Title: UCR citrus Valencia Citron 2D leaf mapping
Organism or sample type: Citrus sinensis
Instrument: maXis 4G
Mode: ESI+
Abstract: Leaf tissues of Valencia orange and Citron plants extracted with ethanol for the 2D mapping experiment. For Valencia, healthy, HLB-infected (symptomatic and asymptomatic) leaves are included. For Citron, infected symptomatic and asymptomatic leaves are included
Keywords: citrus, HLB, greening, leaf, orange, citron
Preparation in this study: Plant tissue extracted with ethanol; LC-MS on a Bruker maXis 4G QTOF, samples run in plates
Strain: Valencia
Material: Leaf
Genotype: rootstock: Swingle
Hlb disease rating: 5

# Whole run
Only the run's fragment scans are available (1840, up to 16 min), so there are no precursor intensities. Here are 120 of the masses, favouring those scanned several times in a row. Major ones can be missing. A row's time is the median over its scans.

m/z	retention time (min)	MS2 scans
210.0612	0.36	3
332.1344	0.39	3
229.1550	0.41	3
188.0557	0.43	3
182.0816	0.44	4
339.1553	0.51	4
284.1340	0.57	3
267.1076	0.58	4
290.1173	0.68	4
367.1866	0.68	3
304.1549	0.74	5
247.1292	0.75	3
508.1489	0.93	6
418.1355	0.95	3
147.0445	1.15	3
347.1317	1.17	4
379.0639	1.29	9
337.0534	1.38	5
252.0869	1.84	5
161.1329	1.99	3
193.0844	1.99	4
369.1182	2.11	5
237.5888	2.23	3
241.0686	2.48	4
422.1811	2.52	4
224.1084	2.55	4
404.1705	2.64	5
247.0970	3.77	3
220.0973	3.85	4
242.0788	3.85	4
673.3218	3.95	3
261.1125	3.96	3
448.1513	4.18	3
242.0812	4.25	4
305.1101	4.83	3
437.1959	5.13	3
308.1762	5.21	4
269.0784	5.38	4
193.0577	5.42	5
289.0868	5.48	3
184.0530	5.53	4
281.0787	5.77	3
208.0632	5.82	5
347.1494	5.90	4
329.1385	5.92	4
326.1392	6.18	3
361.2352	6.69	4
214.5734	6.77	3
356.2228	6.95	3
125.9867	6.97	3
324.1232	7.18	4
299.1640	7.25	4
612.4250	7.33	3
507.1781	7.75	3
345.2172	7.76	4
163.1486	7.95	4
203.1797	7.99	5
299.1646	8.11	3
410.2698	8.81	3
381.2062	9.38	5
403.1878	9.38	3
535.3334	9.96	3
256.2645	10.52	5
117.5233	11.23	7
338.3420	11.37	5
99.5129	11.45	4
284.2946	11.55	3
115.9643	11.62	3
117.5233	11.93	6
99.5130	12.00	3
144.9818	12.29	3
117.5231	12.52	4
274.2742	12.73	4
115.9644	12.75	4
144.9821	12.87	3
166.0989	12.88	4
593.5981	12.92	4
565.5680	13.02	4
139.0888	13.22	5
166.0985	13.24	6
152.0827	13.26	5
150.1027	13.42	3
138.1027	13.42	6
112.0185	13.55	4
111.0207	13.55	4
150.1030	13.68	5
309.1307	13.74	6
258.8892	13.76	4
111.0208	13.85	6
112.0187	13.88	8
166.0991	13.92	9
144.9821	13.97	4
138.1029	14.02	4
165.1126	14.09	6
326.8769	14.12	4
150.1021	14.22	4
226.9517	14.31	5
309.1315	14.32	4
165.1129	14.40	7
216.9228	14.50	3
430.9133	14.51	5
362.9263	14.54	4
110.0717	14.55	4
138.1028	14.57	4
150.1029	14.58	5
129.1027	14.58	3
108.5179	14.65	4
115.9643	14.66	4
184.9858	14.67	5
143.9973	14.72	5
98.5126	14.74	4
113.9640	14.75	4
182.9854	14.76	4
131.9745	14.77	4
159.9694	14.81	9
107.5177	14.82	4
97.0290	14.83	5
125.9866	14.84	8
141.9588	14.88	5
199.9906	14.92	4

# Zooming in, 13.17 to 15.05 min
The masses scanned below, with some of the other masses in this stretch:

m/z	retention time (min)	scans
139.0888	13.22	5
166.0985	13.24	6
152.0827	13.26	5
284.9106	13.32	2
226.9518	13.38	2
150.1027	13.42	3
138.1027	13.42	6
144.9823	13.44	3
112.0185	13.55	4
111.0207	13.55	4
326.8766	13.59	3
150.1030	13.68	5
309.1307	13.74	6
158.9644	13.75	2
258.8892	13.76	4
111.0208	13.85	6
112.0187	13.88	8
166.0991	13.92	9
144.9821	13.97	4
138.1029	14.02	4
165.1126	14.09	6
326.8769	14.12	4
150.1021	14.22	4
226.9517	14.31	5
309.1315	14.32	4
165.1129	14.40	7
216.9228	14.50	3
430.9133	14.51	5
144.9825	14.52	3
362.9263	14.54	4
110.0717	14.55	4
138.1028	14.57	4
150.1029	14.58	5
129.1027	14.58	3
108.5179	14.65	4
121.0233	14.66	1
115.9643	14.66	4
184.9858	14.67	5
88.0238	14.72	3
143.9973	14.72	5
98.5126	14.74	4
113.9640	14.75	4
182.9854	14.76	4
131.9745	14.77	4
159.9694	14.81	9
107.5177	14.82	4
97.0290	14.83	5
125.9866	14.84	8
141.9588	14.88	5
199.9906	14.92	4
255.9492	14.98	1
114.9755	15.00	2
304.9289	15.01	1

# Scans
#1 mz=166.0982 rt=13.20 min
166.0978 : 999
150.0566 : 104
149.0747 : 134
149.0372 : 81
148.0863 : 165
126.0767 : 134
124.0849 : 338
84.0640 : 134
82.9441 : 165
Tentative composition C8H12N3O+. A better scan would help confirm this.

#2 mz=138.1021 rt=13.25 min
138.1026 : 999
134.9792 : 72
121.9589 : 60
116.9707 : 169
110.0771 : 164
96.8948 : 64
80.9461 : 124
Tentative composition C7H12N3+. A better scan would help confirm this.

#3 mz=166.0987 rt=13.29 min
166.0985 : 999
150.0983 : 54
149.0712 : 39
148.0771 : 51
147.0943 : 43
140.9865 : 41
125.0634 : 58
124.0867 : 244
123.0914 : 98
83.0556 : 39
Precursor loses NH3 to 149.0712. By mass alone: 124.0867 C6H10N3+, 123.0914 C7H11N2+. No formula scored well. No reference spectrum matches.

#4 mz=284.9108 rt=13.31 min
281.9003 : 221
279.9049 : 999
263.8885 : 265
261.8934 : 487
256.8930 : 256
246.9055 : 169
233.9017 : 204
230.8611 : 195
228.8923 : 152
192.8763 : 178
Likely inorganic or metal-containing ion.

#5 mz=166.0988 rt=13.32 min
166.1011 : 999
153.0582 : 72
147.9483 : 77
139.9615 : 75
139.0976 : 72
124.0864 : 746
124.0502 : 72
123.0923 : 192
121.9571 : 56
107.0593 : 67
Precursor loses HNCO to 123.0923. By mass alone: 124.0502 C5H6N3O+, 123.0923 C7H11N2+. No formula scored well. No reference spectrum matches.

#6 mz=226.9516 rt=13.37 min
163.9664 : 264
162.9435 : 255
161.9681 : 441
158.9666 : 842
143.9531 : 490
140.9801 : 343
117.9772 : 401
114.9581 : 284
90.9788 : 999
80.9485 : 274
Likely salt cluster ion.

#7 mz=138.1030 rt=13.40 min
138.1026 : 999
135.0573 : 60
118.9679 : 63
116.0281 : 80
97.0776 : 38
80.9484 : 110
Tentative composition C7H12N3+. A better scan would help confirm this.

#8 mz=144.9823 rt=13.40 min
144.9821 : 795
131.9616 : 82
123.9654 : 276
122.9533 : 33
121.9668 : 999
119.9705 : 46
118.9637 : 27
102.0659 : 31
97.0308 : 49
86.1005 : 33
Likely inorganic or metal-containing ion.

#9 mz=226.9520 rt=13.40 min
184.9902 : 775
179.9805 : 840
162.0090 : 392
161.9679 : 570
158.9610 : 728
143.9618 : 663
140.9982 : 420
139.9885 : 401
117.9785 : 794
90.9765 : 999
Likely salt cluster ion. A better scan would help confirm this.

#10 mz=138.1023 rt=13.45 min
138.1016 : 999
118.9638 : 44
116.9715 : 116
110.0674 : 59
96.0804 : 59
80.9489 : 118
Ion formula C7H12N3+; adduct and structure open. A better scan would help confirm this.

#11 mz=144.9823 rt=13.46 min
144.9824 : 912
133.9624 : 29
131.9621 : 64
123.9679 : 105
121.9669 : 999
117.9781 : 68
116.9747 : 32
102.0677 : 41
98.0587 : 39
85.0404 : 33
Likely inorganic or metal-containing ion.

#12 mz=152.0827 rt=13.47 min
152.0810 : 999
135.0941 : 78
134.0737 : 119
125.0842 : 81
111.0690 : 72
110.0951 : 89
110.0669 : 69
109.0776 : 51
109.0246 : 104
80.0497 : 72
Tentative composition C7H10N3O+. A better scan would help confirm this.

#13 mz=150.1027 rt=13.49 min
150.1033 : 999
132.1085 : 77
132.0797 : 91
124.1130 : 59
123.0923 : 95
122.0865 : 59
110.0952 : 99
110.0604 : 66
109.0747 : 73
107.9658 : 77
Ion formula C8H12N3+; adduct and structure open. A better scan would help confirm this.

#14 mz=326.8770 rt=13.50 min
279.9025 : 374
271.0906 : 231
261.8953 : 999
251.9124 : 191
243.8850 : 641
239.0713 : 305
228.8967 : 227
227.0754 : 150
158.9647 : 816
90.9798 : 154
Likely inorganic or metal-containing ion.

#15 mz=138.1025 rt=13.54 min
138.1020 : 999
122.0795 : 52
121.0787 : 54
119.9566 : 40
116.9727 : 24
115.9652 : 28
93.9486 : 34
Tentative composition C7H12N3+.

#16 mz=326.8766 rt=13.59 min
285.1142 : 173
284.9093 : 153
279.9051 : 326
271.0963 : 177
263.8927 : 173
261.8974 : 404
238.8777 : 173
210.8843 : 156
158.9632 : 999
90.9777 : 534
Likely inorganic or metal-containing ion.

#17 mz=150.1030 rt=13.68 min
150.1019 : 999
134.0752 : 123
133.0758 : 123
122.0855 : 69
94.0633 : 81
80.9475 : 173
Ion formula C8H12N3+; adduct and structure open. A better scan would help confirm this.

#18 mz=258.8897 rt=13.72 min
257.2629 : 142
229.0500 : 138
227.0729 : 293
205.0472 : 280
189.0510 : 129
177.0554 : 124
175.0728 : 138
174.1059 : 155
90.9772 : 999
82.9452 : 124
Likely inorganic or metal-containing ion. A better scan would help confirm this.

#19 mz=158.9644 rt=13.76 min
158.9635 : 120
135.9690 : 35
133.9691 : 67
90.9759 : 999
Likely salt cluster ion. A better scan would help confirm this.

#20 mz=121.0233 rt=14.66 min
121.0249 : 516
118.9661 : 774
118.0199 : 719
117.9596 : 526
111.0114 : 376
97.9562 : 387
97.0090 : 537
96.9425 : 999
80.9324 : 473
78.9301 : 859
Likely inorganic or metal-containing ion.

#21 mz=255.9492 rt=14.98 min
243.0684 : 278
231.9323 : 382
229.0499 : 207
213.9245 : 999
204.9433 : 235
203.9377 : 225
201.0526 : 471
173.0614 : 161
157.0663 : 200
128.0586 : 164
No formula scored well. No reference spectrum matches.

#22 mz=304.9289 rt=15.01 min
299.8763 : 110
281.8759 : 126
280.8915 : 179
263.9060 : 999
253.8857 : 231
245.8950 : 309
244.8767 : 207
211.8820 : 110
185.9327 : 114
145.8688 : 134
Likely inorganic or metal-containing ion.

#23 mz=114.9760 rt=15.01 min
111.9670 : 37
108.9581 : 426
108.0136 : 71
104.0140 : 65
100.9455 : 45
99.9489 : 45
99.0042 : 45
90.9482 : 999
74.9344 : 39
Likely inorganic or metal-containing ion.

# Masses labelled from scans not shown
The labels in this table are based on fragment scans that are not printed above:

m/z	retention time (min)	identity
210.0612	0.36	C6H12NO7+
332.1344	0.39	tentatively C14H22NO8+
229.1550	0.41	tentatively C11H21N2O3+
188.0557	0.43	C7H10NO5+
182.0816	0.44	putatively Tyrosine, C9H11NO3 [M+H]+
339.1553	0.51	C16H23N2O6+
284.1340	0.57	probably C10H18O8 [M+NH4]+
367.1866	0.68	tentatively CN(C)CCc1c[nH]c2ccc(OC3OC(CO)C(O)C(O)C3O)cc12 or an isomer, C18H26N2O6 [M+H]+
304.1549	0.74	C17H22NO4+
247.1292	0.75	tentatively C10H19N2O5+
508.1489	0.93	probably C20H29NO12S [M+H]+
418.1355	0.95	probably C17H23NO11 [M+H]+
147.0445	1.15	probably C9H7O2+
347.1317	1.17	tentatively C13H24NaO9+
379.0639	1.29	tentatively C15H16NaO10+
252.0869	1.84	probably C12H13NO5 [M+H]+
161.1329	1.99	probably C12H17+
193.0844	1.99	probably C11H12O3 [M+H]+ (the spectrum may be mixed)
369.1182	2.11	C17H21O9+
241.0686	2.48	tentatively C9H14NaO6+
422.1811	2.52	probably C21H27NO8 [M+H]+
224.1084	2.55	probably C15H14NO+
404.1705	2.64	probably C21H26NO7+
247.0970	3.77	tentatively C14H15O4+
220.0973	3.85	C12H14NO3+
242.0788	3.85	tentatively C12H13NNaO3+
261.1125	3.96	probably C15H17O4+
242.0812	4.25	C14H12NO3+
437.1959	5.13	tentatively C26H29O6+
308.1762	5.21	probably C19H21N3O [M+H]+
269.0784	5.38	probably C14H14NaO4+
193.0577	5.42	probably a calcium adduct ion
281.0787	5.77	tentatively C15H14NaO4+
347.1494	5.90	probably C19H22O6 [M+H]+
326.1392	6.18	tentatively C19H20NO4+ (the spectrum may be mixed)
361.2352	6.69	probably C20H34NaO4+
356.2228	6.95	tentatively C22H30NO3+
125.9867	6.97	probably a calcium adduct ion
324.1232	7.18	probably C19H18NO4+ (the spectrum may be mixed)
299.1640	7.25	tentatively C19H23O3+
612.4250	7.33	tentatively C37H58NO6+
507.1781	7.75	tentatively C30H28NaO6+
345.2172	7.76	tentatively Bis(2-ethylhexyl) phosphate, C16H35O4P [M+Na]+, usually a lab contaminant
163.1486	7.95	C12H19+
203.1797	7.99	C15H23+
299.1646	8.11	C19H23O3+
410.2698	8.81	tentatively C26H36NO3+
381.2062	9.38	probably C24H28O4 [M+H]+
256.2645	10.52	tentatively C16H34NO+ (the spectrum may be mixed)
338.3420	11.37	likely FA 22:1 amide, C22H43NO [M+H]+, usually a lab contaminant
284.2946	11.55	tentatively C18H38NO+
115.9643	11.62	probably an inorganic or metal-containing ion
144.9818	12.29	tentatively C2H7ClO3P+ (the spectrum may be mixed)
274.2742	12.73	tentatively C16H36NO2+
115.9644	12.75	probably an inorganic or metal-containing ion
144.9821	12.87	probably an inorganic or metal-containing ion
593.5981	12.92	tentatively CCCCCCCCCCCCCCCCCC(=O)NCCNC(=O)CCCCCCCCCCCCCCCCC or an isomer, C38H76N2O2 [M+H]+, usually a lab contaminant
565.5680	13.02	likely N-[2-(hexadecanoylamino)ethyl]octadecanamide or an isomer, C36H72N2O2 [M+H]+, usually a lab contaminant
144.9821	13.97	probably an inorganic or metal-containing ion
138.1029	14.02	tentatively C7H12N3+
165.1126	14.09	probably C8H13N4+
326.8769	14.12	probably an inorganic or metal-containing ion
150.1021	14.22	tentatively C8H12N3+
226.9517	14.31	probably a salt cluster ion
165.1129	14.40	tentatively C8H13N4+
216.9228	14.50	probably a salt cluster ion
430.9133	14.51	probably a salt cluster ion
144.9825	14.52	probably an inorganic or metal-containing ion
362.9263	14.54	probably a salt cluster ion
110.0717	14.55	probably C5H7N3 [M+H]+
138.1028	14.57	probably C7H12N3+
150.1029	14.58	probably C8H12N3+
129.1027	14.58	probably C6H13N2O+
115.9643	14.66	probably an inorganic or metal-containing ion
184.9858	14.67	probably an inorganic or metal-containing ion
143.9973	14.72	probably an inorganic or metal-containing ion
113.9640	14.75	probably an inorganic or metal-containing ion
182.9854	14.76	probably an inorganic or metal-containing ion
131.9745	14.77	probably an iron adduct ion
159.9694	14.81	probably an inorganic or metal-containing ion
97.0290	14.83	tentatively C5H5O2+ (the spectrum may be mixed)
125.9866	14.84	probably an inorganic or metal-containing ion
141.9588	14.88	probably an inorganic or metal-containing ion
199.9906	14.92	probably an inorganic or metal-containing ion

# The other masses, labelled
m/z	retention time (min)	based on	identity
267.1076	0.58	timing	probably [M+H]+ of the molecule that gives 284.1340 (C10H18O8)
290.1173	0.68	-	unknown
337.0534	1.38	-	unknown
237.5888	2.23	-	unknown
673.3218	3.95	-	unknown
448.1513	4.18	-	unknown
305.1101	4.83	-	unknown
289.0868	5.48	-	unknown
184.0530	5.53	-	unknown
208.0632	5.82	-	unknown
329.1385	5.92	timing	probably [M+H-H2O]+ of the molecule that gives 347.1494 (C19H22O6)
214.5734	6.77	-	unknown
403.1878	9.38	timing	probably [M+Na]+ of the molecule that gives 381.2062 (C24H28O4)
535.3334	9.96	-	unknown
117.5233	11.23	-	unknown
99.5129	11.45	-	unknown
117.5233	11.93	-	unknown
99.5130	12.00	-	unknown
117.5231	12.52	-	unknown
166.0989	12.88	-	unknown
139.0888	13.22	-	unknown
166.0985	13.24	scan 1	tentatively C8H12N3O+
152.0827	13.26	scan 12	tentatively C7H10N3O+
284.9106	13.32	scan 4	probably an inorganic or metal-containing ion
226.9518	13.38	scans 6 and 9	probably a salt cluster ion
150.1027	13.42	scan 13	probably C8H12N3+
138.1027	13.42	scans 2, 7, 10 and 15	tentatively C7H12N3+
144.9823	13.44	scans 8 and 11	probably an inorganic or metal-containing ion
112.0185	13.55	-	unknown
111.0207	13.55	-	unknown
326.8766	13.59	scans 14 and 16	probably an inorganic or metal-containing ion
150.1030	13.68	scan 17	probably C8H12N3+
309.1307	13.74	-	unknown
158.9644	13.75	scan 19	probably a salt cluster ion
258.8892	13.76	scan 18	probably an inorganic or metal-containing ion
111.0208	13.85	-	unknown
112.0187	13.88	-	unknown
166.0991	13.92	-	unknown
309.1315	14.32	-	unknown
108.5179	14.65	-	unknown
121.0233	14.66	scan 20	probably an inorganic or metal-containing ion
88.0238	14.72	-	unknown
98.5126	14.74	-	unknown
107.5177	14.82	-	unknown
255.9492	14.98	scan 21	unknown
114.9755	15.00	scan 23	probably an inorganic or metal-containing ion
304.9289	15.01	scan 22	probably an inorganic or metal-containing ion

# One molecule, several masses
- At 0.57 min, 2 masses probably come from one molecule, C10H18O8: 284.1340 [M+NH4]+ and 267.1076 [M+H]+.
- At 5.90 min, 2 masses probably come from one molecule, C19H22O6: 347.1494 [M+H]+ and 329.1385 [M+H-H2O]+.
- At 9.38 min, 2 masses probably come from one molecule, C24H28O4: 381.2062 [M+H]+ and 403.1878 [M+Na]+.